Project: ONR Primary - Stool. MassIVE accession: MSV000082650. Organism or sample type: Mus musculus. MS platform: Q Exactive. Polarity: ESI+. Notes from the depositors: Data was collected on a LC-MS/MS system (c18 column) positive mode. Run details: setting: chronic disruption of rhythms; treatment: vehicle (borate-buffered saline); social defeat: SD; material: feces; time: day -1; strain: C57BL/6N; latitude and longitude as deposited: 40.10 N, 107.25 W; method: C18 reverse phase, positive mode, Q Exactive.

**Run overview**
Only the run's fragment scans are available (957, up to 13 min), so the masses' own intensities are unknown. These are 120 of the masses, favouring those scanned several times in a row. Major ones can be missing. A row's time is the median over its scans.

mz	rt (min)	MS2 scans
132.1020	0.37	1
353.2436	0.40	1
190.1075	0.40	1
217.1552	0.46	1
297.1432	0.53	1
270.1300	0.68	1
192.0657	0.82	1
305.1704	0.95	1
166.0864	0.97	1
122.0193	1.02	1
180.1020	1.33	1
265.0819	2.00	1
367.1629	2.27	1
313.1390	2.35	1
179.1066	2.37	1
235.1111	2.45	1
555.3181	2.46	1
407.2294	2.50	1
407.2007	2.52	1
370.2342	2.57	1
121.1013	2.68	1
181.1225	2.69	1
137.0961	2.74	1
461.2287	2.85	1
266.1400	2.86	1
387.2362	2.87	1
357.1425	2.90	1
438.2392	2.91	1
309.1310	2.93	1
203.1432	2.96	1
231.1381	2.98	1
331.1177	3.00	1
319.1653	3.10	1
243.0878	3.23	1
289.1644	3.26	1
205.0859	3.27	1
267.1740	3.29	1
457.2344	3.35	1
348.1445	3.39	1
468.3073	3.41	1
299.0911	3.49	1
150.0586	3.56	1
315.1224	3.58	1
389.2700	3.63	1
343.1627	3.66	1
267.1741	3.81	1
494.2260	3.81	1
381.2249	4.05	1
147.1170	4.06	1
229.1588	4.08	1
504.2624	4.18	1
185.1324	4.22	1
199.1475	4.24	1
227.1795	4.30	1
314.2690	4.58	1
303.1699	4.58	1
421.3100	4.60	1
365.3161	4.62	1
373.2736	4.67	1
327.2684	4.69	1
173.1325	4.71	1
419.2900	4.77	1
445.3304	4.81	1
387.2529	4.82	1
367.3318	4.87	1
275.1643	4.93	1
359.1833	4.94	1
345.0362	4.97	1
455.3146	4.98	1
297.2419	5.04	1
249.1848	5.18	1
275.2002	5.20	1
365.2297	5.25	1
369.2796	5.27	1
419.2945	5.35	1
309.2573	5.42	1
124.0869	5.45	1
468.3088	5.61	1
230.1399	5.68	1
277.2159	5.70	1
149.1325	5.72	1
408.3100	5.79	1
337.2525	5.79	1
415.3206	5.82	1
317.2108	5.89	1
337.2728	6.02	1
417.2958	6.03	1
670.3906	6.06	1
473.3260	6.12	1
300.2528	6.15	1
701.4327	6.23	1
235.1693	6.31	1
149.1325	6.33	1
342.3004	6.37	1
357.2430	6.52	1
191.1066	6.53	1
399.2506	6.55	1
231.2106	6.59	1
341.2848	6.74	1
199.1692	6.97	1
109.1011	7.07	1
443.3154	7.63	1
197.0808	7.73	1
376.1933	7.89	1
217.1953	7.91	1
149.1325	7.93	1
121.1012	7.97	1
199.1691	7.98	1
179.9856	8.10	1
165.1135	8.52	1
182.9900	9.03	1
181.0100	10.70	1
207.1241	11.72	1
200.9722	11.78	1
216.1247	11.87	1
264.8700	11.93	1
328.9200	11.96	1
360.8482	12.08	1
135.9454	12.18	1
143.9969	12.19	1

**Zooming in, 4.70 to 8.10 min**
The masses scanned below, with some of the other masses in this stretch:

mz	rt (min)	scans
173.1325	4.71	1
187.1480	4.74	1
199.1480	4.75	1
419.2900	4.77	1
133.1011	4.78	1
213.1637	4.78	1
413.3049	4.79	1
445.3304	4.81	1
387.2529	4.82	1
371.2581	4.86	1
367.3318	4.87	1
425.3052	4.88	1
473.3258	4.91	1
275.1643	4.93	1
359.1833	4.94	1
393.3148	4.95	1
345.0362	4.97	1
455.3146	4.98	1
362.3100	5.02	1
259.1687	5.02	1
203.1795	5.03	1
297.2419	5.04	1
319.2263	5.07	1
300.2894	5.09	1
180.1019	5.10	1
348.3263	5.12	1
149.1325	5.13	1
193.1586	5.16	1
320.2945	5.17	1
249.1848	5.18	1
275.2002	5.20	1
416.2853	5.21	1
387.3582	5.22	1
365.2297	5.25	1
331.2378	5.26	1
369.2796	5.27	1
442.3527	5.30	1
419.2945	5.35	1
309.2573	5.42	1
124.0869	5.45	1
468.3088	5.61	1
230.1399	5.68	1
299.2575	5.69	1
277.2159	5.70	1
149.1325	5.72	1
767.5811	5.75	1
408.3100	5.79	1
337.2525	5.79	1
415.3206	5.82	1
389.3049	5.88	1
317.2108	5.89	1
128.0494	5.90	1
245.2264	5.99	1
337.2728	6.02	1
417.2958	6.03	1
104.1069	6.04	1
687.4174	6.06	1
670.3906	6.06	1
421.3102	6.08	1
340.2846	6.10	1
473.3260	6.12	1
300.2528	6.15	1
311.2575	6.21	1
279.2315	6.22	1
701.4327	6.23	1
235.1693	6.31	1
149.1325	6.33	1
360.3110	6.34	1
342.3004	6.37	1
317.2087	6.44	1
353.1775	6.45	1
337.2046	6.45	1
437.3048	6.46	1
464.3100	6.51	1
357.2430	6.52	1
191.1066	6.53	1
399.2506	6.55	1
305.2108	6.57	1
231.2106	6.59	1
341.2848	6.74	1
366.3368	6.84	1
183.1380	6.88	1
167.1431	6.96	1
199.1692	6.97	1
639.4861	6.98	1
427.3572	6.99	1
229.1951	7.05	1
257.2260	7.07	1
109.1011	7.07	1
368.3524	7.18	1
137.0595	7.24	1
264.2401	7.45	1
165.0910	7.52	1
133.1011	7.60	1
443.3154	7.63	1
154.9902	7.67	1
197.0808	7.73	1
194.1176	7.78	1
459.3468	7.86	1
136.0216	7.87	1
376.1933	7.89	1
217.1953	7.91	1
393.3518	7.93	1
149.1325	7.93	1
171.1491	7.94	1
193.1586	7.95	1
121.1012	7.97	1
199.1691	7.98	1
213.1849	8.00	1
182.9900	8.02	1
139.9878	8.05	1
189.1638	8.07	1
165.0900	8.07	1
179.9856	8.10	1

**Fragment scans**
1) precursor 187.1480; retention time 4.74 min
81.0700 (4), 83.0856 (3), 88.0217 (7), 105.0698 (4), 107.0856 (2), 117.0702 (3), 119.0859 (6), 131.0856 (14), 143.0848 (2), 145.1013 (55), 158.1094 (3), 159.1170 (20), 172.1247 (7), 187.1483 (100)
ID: Ion formula C14H19+; adduct and structure open.
Peaks: m/z 81.0700 C6H9+; m/z 83.0856 C6H11+; m/z 105.0698 C8H9+; m/z 117.0702 C9H9+; m/z 119.0859 C9H11+; m/z 131.0856 C10H11+; m/z 143.0848 C11H11+; m/z 145.1013 C11H13+; m/z 159.1170 C12H15+; m/z 172.1247 C13H16+•; m/z 187.1483 precursor

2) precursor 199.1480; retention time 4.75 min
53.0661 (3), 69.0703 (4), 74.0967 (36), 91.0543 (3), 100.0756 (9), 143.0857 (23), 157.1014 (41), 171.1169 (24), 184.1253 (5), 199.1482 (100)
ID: Ion formula C15H19+; adduct and structure open.
Peaks: m/z 69.0703 C5H9+; m/z 91.0543 C7H7+; m/z 143.0857 C11H11+; m/z 157.1014 C12H13+; m/z 171.1169 C13H15+; m/z 184.1253 C14H16+•; m/z 199.1482 precursor

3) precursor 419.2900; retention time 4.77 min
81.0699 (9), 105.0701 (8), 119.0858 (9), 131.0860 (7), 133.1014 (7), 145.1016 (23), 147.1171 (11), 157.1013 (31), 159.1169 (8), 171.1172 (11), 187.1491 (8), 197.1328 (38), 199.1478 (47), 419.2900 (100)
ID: Ion formula C24H39N2O4+; adduct and structure open.
Possible structures for C24H38N2O4 [M+H]+ (probability): 15% CC(CCC(=O)O)C1CCC2C3C(CC(O)C12C)C1(C)CCC(O)CC1CC31N=N1; 5% CC(CCC(=O)O)C1CCC2C3CCC4CC(=NO)CCC4(C)C3CC(=NO)C12C; 80% not listed
Peaks: m/z 81.0699 C6H9+; m/z 105.0701 C8H9+; m/z 119.0858 C9H11+; m/z 131.0860 C10H11+; m/z 133.1014 C10H13+; m/z 145.1016 C11H13+; m/z 147.1171 C11H15+; m/z 157.1013 C12H13+; m/z 159.1169 C12H15+; m/z 171.1172 C13H15+; m/z 187.1491 C14H19+; m/z 197.1328 C15H17+; m/z 199.1478 C15H19+; m/z 419.2900 precursor

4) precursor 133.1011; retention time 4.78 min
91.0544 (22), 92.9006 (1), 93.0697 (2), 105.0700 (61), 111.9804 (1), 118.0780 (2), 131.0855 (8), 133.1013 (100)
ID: Ion formula C10H13+; adduct and structure open.
Peaks: m/z 91.0544 C7H7+; m/z 105.0700 C8H9+; m/z 133.1013 precursor

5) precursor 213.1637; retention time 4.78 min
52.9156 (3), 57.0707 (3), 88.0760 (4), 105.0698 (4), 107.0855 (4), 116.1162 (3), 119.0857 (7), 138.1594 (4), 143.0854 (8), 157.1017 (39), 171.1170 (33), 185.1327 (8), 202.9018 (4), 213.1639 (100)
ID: Ion formula C16H21+; adduct and structure open.
Possible structures for C16H22O [M+H-H2O]+ (probability): 13% 1,4a-dimethyl-2,3,4,9,10,10a-hexahydrophenanthren-1-ol, CC1(O)CCCC2(C)c3ccccc3CCC12; 7% 1,1,4a-trimethyl-3,4,9,9a-tetrahydro-2H-fluoren-9-ol, CC1(C)CCCC2(C)c3ccccc3C(O)C12; 5% 2,4a-dimethyl-1,3,4,9,10,10a-hexahydrophenanthren-2-ol, CC1(O)CCC2(C)c3ccccc3CCC2C1; 75% not listed
Peaks: m/z 57.0707 C4H9+; m/z 105.0698 C8H9+; m/z 107.0855 C8H11+; m/z 119.0857 C9H11+; m/z 143.0854 C11H11+; m/z 157.1017 C12H13+; m/z 171.1170 C13H15+; m/z 185.1327 C14H17+; m/z 213.1639 precursor

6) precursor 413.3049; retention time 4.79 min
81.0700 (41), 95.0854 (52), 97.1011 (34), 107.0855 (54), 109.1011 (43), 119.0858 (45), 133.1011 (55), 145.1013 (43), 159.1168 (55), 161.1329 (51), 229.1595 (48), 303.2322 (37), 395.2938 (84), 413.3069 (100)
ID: Ion formula C27H41O3+; adduct and structure open.
Possible structures (probability): 6% CC(CCCC(C)C1CCC2C3C(O)CC4=CC(=O)CCC4(C)C3CCC12C)C(=O)O as [M+H-H2O]+; 4% Calcipotriol, C=C1C(=CC=C2CCCC3(C)C2CCC3C(C)C=CC(O)C2CC2)CC(O)CC1O as [M+H]+; 90% not listed
Peaks: m/z 81.0700 C6H9+; m/z 95.0854 C7H11+; m/z 97.1011 C7H13+; m/z 107.0855 C8H11+; m/z 109.1011 C8H13+; m/z 119.0858 C9H11+; m/z 133.1011 C10H13+; m/z 145.1013 C11H13+; m/z 159.1168 C12H15+; m/z 161.1329 C12H17+; m/z 229.1595 C16H21O+; m/z 303.2322 C20H31O2+; m/z 395.2938 C27H39O2+; m/z 413.3069 precursor

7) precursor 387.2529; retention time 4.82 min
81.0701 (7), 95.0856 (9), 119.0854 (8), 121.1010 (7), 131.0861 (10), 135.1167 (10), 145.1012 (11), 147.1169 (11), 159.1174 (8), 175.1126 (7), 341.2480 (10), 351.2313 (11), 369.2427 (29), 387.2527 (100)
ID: Ion formula C24H35O4+; adduct and structure open.
Peaks: m/z 81.0701 C6H9+; m/z 95.0856 C7H11+; m/z 119.0854 C9H11+; m/z 121.1010 C9H13+; m/z 131.0861 C10H11+; m/z 135.1167 C10H15+; m/z 145.1012 C11H13+; m/z 147.1169 C11H15+; m/z 159.1174 C12H15+; m/z 175.1126 C12H15O+; m/z 341.2480 C23H33O2+; m/z 351.2313 C24H31O2+; m/z 369.2427 C24H33O3+; m/z 387.2527 precursor

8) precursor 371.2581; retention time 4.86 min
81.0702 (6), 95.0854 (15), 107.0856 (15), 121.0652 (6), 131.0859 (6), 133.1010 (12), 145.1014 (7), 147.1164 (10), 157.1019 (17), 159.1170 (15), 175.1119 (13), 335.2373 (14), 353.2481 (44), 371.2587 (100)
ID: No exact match. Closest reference: 9-acetyl-17-hydroxy-10,14-dimethyl-20-oxahexacyclo[11.9.0.0<2,10>.0<4,9>.0<14, 19>.0<19,21>]docosane, CC(=O)C12CCCCC1CC1C3CC4OC45CC(O)CCC5(C)C3CCC12C ([M+H-H2O]+ 369.2788), shifted by +1.9793 (+O -CH2). Ion formula C24H35O3+. The formula is firmer than the structure.
Peaks: m/z 81.0702 C6H9+; m/z 95.0854 C7H11+; m/z 107.0856 C8H11+; m/z 121.0652 C8H9O+; m/z 131.0859 C10H11+; m/z 133.1010 C10H13+; m/z 145.1014 C11H13+; m/z 147.1164 C11H15+; m/z 157.1019 C12H13+; m/z 159.1170 C12H15+; m/z 175.1119 C12H15O+; m/z 335.2373 C24H31O+; m/z 353.2481 C24H33O2+; m/z 371.2587 precursor

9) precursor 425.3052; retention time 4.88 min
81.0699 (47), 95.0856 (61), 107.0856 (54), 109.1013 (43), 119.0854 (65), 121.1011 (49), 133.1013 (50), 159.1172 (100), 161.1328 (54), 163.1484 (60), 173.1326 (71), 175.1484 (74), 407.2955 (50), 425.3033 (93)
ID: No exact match. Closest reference: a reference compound, CC1(C(=O)O)CCC2(C)CCC3(C)C(=C2C1)CC(=O)C1C2(C)CCC(=O)C(C)(C)C2CCC13C ([M+H]+ 469.3312), shifted by -44.0262 (-C2H4O). Likely C28H40O3, observed as [M+H]+. Treat the relationship as a lead only.
Peaks: m/z 81.0699 C6H9+; m/z 95.0856 C7H11+; m/z 107.0856 C8H11+; m/z 109.1013 C8H13+; m/z 119.0854 C9H11+; m/z 121.1011 C9H13+; m/z 133.1013 C10H13+; m/z 159.1172 C12H15+; m/z 161.1328 C12H17+; m/z 163.1484 C12H19+; m/z 173.1326 C13H17+; m/z 175.1484 C13H19+; m/z 407.2955 C28H39O2+; m/z 425.3033 precursor

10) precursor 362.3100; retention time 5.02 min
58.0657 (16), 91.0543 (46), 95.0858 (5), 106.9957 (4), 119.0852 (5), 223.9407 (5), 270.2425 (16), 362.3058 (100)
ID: By mass alone: 119.0852 C9H11+, 95.0858 C7H11+, 91.0543 C7H7+, 58.0657 C3H8N+. Often a marker: 91.0543 (benzyl or tropylium); isomers are possible. No formula scored well. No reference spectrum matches.

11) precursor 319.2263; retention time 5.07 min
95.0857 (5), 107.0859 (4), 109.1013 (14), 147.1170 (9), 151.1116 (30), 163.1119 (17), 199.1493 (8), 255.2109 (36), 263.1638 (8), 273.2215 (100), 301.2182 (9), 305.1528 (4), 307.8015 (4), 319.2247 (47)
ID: Ion C20H31O3+, likely [M+H]+ of C20H30O3; structure open. Likely class: Prenol lipids.
Possible structures (probability): 12% Isosteviol, CC12CCC3C(CCC4C(C)(C(=O)O)CCCC34C)(CC1=O)C2 as [M+H]+; 9% Steviol, C=C1CC23CCC4C(C)(C(=O)O)CCCC4(C)C2CCC1(O)C3 as [M+H]+; 7% C=C1CCC2C(C)(C(=O)O)CCCC2(C)C1CCC(=CCO)CO as [M+H-H2O]+; 5% CC(C)C1=CC2(O)CCC3C(C)(C)CCCC34C(=O)OC24CC1 as [M+H]+; 67% not listed
Peaks: m/z 95.0857 C7H11+; m/z 107.0859 C8H11+; m/z 109.1013 C8H13+; m/z 147.1170 C11H15+; m/z 151.1116 C10H15O+; m/z 163.1119 C11H15O+; m/z 199.1493 C15H19+; m/z 255.2109 C19H27+; m/z 263.1638 C16H23O3+; m/z 273.2215 C19H29O+; m/z 319.2247 precursor

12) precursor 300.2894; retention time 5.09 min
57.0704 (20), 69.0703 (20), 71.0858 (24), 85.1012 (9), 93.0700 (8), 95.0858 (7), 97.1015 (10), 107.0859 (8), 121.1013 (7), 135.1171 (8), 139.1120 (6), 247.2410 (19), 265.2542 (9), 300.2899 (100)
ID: Ion formula C18H38NO2+; adduct and structure open. Likely class: Fatty Acyls.
Peaks: m/z 57.0704 C4H9+; m/z 69.0703 C5H9+; m/z 71.0858 C5H11+; m/z 85.1012 C6H13+; m/z 93.0700 C7H9+; m/z 95.0858 C7H11+; m/z 97.1015 C7H13+; m/z 107.0859 C8H11+; m/z 121.1013 C9H13+; m/z 135.1171 C10H15+; m/z 139.1120 C9H15O+; m/z 265.2542 C18H33O+; m/z 300.2899 precursor

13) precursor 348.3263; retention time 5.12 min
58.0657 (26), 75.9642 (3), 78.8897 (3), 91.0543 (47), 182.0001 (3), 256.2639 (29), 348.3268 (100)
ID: Ion formula C23H42NO+; adduct and structure open. Likely class: Benzene and substituted derivatives.
Peaks: m/z 58.0657 C3H8N+; m/z 91.0543 C7H7+; m/z 256.2639 C16H34NO+; m/z 348.3268 precursor

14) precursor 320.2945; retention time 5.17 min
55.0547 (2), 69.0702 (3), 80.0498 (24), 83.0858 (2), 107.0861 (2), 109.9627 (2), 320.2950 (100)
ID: Ion C21H38NO+, likely [M]+ of C21H38NO; structure open.
Possible structures for C21H38NO [M]+ (probability): 16% 16-pyridin-1-ium-1-ylhexadecan-1-ol, OCCCCCCCCCCCCCCCC[n+]1ccccc1; 84% not listed
Peaks: m/z 55.0547 C4H7+; m/z 69.0702 C5H9+; m/z 80.0498 C5H6N+; m/z 83.0858 C6H11+; m/z 107.0861 C8H11+; m/z 320.2950 precursor

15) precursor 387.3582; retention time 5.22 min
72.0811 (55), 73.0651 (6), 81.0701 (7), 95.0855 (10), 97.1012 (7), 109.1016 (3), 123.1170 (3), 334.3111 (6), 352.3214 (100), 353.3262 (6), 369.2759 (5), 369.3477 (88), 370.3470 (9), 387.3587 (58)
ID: Ion C22H47N2O3+, likely [M+H]+ of C22H46N2O3; structure open.
Possible structures for C22H46N2O3 [M+H]+ (probability): 11% CCCCCCCCC(O)C(O)CCCCCCCC(=O)NCCCCN (in silico); 89% not listed
Peaks: m/z 72.0811 C4H10N+; m/z 73.0651 C4H9O+; m/z 81.0701 C6H9+; m/z 95.0855 C7H11+; m/z 97.1012 C7H13+; m/z 334.3111 C22H40NO+; m/z 352.3214 C22H42NO2+; m/z 369.3477 C22H45N2O2+; m/z 387.3587 precursor

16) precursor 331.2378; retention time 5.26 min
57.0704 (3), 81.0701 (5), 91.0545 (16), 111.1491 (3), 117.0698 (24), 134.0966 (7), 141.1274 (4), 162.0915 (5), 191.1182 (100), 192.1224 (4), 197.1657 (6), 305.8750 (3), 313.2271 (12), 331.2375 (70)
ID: Ion formula C20H31N2O2+; adduct and structure open.
Peaks: m/z 81.0701 C6H9+; m/z 91.0545 C7H7+; m/z 117.0698 C9H9+; m/z 134.0966 C9H12N+; m/z 162.0915 C10H12NO+; m/z 191.1182 C11H15N2O+; m/z 197.1657 C11H21N2O+; m/z 313.2271 C20H29N2O+; m/z 331.2375 precursor

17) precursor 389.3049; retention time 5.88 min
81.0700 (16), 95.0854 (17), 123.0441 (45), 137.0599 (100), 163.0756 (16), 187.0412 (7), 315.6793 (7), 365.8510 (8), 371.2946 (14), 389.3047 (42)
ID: Ion formula C25H41O3+; adduct and structure open.
Peaks: m/z 81.0700 C6H9+; m/z 95.0854 C7H11+; m/z 123.0441 C7H7O2+; m/z 137.0599 C8H9O2+; m/z 163.0756 C10H11O2+; m/z 371.2946 C25H39O2+; m/z 389.3047 precursor

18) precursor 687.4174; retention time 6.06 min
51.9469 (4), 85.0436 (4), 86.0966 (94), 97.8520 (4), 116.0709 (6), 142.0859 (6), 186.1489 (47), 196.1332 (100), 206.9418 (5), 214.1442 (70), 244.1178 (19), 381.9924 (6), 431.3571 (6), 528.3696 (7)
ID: Ion C33H59N4O11+, likely [M+NH4]+ of C33H55N3O11; structure open. Likely class: Peptidomimetics.
Possible structures for C33H55N3O11 [M+NH4]+ (probability): 20% CC(C)C1OC(=O)C(C(C)C)N(C)C(=O)C(C(C)C)OC(=O)C(C(C)C(=O)O)N(C)C(=O)C(C(C)C)OC(=O)C(C(C)C)N(C)C1=O (in silico); 3% CC(C)C1OC(=O)C(C(C)C)N(C)C(=O)C(C(C)C)OC(=O)C(C(C)C)N(C)C(=O)C(C(C)C(=O)O)OC(=O)C(C(C)C)N(C)C1=O (in silico); 77% not listed
Peaks: m/z 86.0966 C5H12N+; m/z 116.0709 C5H10NO2+; m/z 142.0859 C7H12NO2+; m/z 186.1489 C10H20NO2+; m/z 196.1332 C11H18NO2+; m/z 214.1442 C11H20NO3+; m/z 244.1178 C11H18NO5+; m/z 528.3696 C32H50NO5+

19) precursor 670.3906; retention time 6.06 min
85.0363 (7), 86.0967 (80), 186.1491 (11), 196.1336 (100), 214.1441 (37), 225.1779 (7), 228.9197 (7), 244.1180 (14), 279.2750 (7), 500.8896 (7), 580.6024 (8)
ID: Appears at about the same time as scan 18, and together they fit one molecule, C33H55N3O11, as [M+NH4]+ there and [M+H]+ here. The ion is then C33H56N3O11+.
Possible structures for C33H55N3O11 [M+H]+ (probability): 18% CC(C)C1OC(=O)C(C(C)C)N(C)C(=O)C(C(C)C)OC(=O)C(C(C)C(=O)O)N(C)C(=O)C(C(C)C)OC(=O)C(C(C)C)N(C)C1=O (in silico); 82% not listed
Peaks: m/z 86.0967 C5H12N+; m/z 186.1491 C10H20NO2+; m/z 196.1336 C11H18NO2+; m/z 214.1441 C11H20NO3+; m/z 244.1180 C11H18NO5+

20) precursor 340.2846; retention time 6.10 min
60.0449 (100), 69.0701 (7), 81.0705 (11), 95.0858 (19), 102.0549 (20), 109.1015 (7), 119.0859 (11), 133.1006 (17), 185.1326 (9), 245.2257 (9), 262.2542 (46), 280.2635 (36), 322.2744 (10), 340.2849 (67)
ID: A weak lead: Cer 20:2;O2, C20H37NO3, [M+H]+.
Peaks: m/z 60.0449 C2H6NO+; m/z 69.0701 C5H9+; m/z 81.0705 C6H9+; m/z 95.0858 C7H11+; m/z 102.0549 C4H8NO2+; m/z 109.1015 C8H13+; m/z 119.0859 C9H11+; m/z 133.1006 C10H13+; m/z 185.1326 C14H17+; m/z 245.2257 C18H29+; m/z 262.2542 C18H32N+; m/z 280.2635 C18H34NO+; m/z 322.2744 C20H36NO2+; m/z 340.2849 precursor

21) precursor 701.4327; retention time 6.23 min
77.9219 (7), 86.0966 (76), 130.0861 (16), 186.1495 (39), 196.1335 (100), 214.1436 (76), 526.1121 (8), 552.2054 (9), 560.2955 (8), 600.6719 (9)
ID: Ion C34H61N4O11+, likely [M+NH4]+ of C34H57N3O11; structure open. Likely class: Peptidomimetics.
Possible structures for C34H57N3O11 [M+NH4]+ (probability): 6% CCC(C(=O)O)C1C(=O)OC(C(C)C)C(=O)N(C)C(C(C)C)C(=O)OC(C(C)C)C(=O)N(C)C(C(C)C)C(=O)OC(C(C)C)C(=O)N1C (in silico); 4% CC(C)C1OC(=O)C(C(C)C)N(C)C(=O)C(C(C)C)OC(=O)C(C(C)CC(=O)O)N(C)C(=O)C(C(C)C)OC(=O)C(C(C)C)N(C)C1=O (in silico); 3% CCC(C(=O)O)C1OC(=O)C(C(C)C)N(C)C(=O)C(C(C)C)OC(=O)C(C(C)C)N(C)C(=O)C(C(C)C)OC(=O)C(C(C)C)N(C)C1=O (in silico); 87% not listed
Peaks: m/z 86.0966 C5H12N+; m/z 130.0861 C6H12NO2+; m/z 186.1495 C10H20NO2+; m/z 196.1335 C11H18NO2+; m/z 214.1436 C11H20NO3+

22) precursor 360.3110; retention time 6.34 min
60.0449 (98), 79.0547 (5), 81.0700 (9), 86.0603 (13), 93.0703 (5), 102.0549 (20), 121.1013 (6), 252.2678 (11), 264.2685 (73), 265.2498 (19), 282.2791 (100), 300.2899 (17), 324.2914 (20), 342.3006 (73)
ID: Lipid Cer 20:0;O3 (C20H41NO4, [M+H]+), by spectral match. Class: ceramide.
Peaks: m/z 60.0449 C2H6NO+; m/z 79.0547 C6H7+; m/z 81.0700 C6H9+; m/z 86.0603 C4H8NO+; m/z 93.0703 C7H9+; m/z 102.0549 C4H8NO2+; m/z 121.1013 C9H13+; m/z 252.2678 C17H34N+; m/z 264.2685 C18H34N+; m/z 282.2791 C18H36NO+; m/z 300.2899 C18H38NO2+; m/z 324.2914 C20H38NO2+; m/z 342.3006 C20H40NO3+

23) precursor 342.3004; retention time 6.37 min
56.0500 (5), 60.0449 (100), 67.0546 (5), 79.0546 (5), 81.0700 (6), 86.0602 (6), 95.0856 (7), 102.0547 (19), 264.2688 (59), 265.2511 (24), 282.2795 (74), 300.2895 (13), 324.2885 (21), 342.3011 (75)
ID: Comes out with scan 22, and together they fit one molecule, C20H41NO4, as [M+H]+ there and [M+H-H2O]+ here. The ion is then C20H40NO3+.
Peaks: m/z 56.0500 C3H6N+; m/z 60.0449 C2H6NO+; m/z 67.0546 C5H7+; m/z 79.0546 C6H7+; m/z 81.0700 C6H9+; m/z 86.0602 C4H8NO+; m/z 95.0856 C7H11+; m/z 102.0547 C4H8NO2+; m/z 264.2688 C18H34N+; m/z 282.2795 C18H36NO+; m/z 300.2895 C18H38NO2+; m/z 324.2885 C20H38NO2+; m/z 342.3011 precursor

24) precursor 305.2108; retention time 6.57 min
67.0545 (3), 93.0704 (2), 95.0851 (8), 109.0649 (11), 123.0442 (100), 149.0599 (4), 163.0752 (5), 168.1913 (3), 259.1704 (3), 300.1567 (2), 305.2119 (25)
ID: Tentative composition C19H29O3+.
Peaks: m/z 95.0851 C7H11+; m/z 109.0649 C7H9O+; m/z 123.0442 C7H7O2+; m/z 149.0599 C9H9O2+; m/z 163.0752 C10H11O2+; m/z 305.2119 precursor

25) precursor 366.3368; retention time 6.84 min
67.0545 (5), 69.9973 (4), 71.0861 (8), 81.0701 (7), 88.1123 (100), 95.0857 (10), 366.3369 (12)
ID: Ion C23H44NO2+, likely [M+H]+ of C23H43NO2; structure open.
Possible structures for C23H43NO2 [M+H]+ (probability): 48% N-pentyl-11-[(2S,3R)-3-pentyloxiran-2-yl]undec-9-enamide, CCCCCNC(=O)CCCCCCCC=CCC1OC1CCCCC; 52% not listed
Peaks: m/z 67.0545 C5H7+; m/z 71.0861 C5H11+; m/z 81.0701 C6H9+; m/z 88.1123 C5H14N+; m/z 95.0857 C7H11+; m/z 366.3369 precursor

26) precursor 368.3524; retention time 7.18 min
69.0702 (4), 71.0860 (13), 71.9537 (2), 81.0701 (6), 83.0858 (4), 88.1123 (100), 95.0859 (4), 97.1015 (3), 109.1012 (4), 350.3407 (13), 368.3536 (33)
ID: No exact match. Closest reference: 3-hydroxyheptadecanoyl amylamine, CCCCCCCCCCCCCCC(O)CC(=O)NCCCCC ([M+H]+ 356.3523), shifted by +12.0000 (+C). So [M+H]+ of C23H45NO2. The scaffold is a hypothesis.
Peaks: m/z 69.0702 C5H9+; m/z 71.0860 C5H11+; m/z 81.0701 C6H9+; m/z 83.0858 C6H11+; m/z 88.1123 C5H14N+; m/z 95.0859 C7H11+; m/z 97.1015 C7H13+; m/z 109.1012 C8H13+; m/z 350.3407 C23H44NO+; m/z 368.3536 precursor

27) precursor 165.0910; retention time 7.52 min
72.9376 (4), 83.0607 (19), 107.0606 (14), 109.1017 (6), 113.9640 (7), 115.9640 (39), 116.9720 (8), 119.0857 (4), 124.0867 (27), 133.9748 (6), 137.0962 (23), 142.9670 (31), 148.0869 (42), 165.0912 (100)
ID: Ion formula C10H13O2+; adduct and structure open.

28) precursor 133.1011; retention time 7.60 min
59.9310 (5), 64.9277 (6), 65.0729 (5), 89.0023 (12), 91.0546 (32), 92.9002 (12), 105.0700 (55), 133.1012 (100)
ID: Ion formula C10H13+; adduct and structure open. A better scan would help confirm this.
Possible structures (probability): 16% 4-tert-Butylphenol, CC(C)(C)c1ccc(O)cc1 as [M+H-H2O]+; 5% Cuminyl alcohol, CC(C)c1ccc(CO)cc1 as [M+H-H2O]+; 5% 2-Methyl-1-phenylpropan-2-ol, CC(C)(O)Cc1ccccc1 as [M+H-H2O]+; 4% Dicyclopentadiene, C1=CC2C3C=CC(C3)C2C1 as [M+H]+; 70% not listed
Peaks: m/z 91.0546 C7H7+; m/z 105.0700 C8H9+; m/z 133.1012 precursor

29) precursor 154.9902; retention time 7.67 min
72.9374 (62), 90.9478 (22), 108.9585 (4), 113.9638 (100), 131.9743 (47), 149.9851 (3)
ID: Reads as inorganic or metal-containing ion.

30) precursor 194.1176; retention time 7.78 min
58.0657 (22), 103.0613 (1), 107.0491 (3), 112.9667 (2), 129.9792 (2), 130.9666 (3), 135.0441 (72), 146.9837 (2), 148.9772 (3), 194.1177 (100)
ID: Tentatively (4-carboxyphenyl)methyl-trimethylazanium, C[N+](C)(C)Cc1ccc(C(=O)O)cc1 (C11H16NO2, [M]+).
Possible structures for C11H16NO2 [M]+ (probability): 58% (4-carboxyphenyl)methyl-trimethylazanium, C[N+](C)(C)Cc1ccc(C(=O)O)cc1; 6% (3-carboxyphenyl)methyl-trimethylazanium, C[N+](C)(C)Cc1cccc(C(=O)O)c1; 36% not listed
Peaks: m/z 58.0657 C3H8N+; m/z 135.0441 C8H7O2+; m/z 194.1177 precursor

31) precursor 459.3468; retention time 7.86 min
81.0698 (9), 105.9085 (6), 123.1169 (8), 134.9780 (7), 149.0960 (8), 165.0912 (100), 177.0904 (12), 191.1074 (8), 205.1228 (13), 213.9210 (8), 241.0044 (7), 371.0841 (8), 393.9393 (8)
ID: Ion C29H47O4+, likely [M+H]+ of C29H46O4; structure open.
Possible structures for C29H46O4 [M+H]+ (probability): 9% CC(=CCCC(C)CCCC(C)CCCC1(C)CCc2c(C)c(O)c(C)c(C)c2O1)C(=O)O (in silico); 7% Cc1c(C)c2c(c(C=O)c1O)CCC(C)(C(=O)CCC(C)CCCC(C)CCCC(C)C)O2; 4% Cc1c(C)c2c(c(C)c1OCCCCC(=O)O)CCC(C)(C=CCC(C)CCCC(C)C)O2; 80% not listed
Peaks: m/z 81.0698 C6H9+; m/z 123.1169 C9H15+; m/z 149.0960 C10H13O+; m/z 165.0912 C10H13O2+; m/z 177.0904 C11H13O2+; m/z 191.1074 C12H15O2+; m/z 205.1228 C13H17O2+

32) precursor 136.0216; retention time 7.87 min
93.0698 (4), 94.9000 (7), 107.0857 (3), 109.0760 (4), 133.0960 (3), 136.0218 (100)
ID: Tentative composition C7H6NS+.

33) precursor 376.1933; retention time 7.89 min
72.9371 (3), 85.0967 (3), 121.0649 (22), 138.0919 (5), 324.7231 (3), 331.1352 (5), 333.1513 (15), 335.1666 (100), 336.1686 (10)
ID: Tentative formulas, best first: C21H30NO3S+ 0.69. If right, neutral C21H29NO3S, [M+H]+. Assuming C21H30NO3S+: assigned product ions: 335.1666 C19H27O3S+, 333.1513 C19H25O3S+, 331.1352 C19H23O3S+, 138.0919 C8H12NO+, 121.0649 C8H9O+. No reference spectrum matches.

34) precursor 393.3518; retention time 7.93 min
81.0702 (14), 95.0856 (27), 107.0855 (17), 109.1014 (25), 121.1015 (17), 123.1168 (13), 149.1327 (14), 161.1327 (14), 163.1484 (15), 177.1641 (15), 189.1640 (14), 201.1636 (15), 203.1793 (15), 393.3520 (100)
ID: Tentative composition C29H45+.
Peaks: m/z 81.0702 C6H9+; m/z 95.0856 C7H11+; m/z 107.0855 C8H11+; m/z 109.1014 C8H13+; m/z 121.1015 C9H13+; m/z 123.1168 C9H15+; m/z 149.1327 C11H17+; m/z 161.1327 C12H17+; m/z 163.1484 C12H19+; m/z 177.1641 C13H21+; m/z 189.1640 C14H21+; m/z 201.1636 C15H21+; m/z 203.1793 C15H23+; m/z 393.3520 precursor

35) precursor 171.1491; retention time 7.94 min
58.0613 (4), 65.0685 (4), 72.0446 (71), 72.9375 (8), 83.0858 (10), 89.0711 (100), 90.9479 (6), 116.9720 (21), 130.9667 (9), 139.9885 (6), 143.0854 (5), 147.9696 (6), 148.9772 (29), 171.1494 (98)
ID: Tentatively 3-Cyclohexyl-1,1-dimethylurea, CN(C)C(=O)NC1CCCCC1 (C9H18N2O, [M+H]+).
Possible structures for C9H18N2O [M+H]+ (probability): 58% 3-Cyclohexyl-1,1-dimethylurea, CN(C)C(=O)NC1CCCCC1; 42% not listed
Peaks: m/z 72.0446 C3H6NO+; m/z 83.0858 C6H11+; m/z 89.0711 C3H9N2O+; m/z 171.1494 precursor

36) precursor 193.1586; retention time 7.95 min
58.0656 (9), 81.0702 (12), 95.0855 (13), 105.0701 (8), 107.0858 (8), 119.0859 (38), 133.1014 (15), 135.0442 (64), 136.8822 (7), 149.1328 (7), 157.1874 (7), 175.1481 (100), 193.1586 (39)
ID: Ion C13H21O+, likely [M+H]+ of C13H20O; structure open.
Peaks: m/z 81.0702 C6H9+; m/z 95.0855 C7H11+; m/z 105.0701 C8H9+; m/z 107.0858 C8H11+; m/z 119.0859 C9H11+; m/z 133.1014 C10H13+; m/z 149.1328 C11H17+; m/z 175.1481 C13H19+; m/z 193.1586 precursor

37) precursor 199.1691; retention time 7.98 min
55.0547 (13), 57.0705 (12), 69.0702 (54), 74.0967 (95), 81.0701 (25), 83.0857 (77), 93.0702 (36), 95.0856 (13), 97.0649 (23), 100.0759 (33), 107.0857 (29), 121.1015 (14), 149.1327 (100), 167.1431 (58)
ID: A weak lead: FA 11:1 methyl ester, C12H22O2, [M+H]+.
Peaks: m/z 55.0547 C4H7+; m/z 57.0705 C4H9+; m/z 69.0702 C5H9+; m/z 81.0701 C6H9+; m/z 83.0857 C6H11+; m/z 93.0702 C7H9+; m/z 95.0856 C7H11+; m/z 97.0649 C6H9O+; m/z 107.0857 C8H11+; m/z 121.1015 C9H13+; m/z 149.1327 C11H17+; m/z 167.1431 C11H19O+

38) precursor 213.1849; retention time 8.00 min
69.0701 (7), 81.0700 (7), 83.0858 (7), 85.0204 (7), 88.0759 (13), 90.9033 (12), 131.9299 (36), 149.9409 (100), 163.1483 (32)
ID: Ion formula C13H25O2+; adduct and structure open. Some main peaks are unassigned, so the spectrum may be mixed.

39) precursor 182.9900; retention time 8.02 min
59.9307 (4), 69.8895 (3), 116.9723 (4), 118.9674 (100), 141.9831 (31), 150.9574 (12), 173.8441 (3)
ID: Reads as inorganic or metal-containing ion.

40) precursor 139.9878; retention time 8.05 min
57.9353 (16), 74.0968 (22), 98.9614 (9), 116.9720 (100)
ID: Reads as inorganic or metal-containing ion.

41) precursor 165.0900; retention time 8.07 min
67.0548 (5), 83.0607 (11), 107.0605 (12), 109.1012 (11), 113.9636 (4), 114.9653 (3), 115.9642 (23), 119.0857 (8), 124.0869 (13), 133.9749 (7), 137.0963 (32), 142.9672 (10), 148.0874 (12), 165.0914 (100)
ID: Tentatively Duroquinone, CC1=C(C)C(=O)C(C)=C(C)C1=O (C10H12O2, [M+H]+).

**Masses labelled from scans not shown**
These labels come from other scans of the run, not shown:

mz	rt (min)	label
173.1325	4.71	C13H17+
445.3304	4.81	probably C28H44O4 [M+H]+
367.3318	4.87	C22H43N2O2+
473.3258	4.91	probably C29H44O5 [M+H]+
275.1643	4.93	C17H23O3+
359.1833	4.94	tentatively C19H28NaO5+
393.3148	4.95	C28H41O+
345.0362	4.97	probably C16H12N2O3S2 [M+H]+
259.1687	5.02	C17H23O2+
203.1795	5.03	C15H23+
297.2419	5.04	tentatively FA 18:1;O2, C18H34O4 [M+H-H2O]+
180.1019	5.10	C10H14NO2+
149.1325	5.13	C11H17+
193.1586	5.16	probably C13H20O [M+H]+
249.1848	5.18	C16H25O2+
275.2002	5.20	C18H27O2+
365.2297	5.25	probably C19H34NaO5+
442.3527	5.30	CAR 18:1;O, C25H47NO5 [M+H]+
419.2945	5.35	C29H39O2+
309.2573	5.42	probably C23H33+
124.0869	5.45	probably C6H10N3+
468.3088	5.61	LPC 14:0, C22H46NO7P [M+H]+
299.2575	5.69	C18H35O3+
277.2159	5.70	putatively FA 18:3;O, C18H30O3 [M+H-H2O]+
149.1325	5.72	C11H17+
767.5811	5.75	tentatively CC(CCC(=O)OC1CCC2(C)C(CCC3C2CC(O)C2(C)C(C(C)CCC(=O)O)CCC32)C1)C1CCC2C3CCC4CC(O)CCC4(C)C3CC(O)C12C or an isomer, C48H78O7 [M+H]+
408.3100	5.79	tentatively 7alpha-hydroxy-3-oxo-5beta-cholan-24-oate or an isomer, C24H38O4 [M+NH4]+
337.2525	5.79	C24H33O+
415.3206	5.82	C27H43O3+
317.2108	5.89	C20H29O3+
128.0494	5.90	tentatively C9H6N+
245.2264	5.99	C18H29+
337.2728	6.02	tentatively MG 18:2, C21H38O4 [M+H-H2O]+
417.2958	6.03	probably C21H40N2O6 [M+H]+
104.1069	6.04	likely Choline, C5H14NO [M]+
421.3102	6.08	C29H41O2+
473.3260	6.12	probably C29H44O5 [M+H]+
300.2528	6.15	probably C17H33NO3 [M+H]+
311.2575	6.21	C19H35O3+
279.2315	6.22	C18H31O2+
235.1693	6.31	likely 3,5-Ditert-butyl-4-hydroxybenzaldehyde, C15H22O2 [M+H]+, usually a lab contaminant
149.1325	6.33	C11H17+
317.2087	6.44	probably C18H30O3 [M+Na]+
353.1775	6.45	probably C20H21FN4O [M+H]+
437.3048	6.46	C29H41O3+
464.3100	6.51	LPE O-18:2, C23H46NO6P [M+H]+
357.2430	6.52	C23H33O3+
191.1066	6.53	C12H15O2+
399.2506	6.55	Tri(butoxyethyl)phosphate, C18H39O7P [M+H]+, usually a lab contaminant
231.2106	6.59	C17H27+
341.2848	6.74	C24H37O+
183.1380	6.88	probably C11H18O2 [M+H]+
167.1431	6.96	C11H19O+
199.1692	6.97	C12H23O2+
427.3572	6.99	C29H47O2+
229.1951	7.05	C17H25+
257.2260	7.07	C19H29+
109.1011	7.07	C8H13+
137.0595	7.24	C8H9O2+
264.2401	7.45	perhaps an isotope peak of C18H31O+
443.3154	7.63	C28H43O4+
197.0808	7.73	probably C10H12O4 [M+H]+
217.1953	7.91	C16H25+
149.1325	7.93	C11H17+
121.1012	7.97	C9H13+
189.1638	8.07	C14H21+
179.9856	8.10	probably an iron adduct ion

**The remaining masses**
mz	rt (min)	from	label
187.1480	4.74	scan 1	C14H19+
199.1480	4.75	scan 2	C15H19+
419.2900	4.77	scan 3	C24H39N2O4+
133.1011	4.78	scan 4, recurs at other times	C10H13+ (perhaps background, or a peak's tail)
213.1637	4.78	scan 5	C16H21+
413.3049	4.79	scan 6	C27H41O3+
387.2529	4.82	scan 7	C24H35O4+
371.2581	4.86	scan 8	C24H35O3+
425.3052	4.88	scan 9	probably C28H40O3 [M+H]+
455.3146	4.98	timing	probably [M+H-H2O]+ of the molecule that gives 473.3258 (C29H44O5)
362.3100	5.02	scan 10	unassigned
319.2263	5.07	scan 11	probably C20H30O3 [M+H]+
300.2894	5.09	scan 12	C18H38NO2+
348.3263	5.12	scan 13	C23H42NO+
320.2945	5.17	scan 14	probably C21H38NO [M]+
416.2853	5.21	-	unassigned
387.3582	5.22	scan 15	probably C22H46N2O3 [M+H]+
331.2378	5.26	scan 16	C20H31N2O2+
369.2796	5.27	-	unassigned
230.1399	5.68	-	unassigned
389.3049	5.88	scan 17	C25H41O3+
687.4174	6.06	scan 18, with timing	probably [M+NH4]+ of the molecule that gives 670.3906 (C33H55N3O11)
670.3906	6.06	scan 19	probably C33H55N3O11 [M+H]+
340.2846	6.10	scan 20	tentatively Cer 20:2;O2, C20H37NO3 [M+H]+
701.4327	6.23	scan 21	probably C34H57N3O11 [M+NH4]+
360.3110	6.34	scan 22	putatively Cer 20:0;O3, C20H41NO4 [M+H]+
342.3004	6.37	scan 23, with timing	probably [M+H-H2O]+ of the molecule that gives 360.3110 (putatively Cer 20:0;O3)
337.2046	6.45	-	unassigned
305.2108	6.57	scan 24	tentatively C19H29O3+
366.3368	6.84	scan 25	probably C23H43NO2 [M+H]+
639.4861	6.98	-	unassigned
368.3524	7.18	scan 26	probably C23H45NO2 [M+H]+
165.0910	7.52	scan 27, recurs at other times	probably C10H13O2+ (perhaps background, or a peak's tail)
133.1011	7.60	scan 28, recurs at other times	probably C10H13+ (perhaps background, or a peak's tail)
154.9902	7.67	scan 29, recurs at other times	probably an inorganic or metal-containing ion (perhaps background, or a peak's tail)
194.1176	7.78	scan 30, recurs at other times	tentatively (4-carboxyphenyl)methyl-trimethylazanium, C11H16NO2 [M]+, usually a lab contaminant (perhaps background, or a peak's tail)
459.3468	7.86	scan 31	probably C29H46O4 [M+H]+
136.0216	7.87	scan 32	tentatively C7H6NS+
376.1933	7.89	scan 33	unassigned
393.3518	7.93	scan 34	tentatively C29H45+
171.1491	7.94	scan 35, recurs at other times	tentatively 3-Cyclohexyl-1,1-dimethylurea, C9H18N2O [M+H]+ (perhaps background, or a peak's tail)
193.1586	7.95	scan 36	probably C13H20O [M+H]+
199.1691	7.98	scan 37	tentatively FA 11:1 methyl ester, C12H22O2 [M+H]+
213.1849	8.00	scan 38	probably C13H25O2+ (the spectrum may be mixed)
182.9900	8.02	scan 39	probably an inorganic or metal-containing ion
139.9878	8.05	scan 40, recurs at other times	probably an inorganic or metal-containing ion (perhaps background, or a peak's tail)
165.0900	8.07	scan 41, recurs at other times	tentatively Duroquinone, C10H12O2 [M+H]+ (perhaps background, or a peak's tail)

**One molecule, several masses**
- At 4.91 min, 2 masses probably come from one molecule, C29H44O5: 473.3258 [M+H]+ and 455.3146 [M+H-H2O]+.
- At 6.06 min, 2 masses probably come from one molecule, C33H55N3O11: 670.3906 [M+H]+ and 687.4174 [M+NH4]+.
- At 6.34 min, 2 masses probably come from one molecule, putatively Cer 20:0;O3 (C20H41NO4): 360.3110 [M+H]+ and 342.3004 [M+H-H2O]+.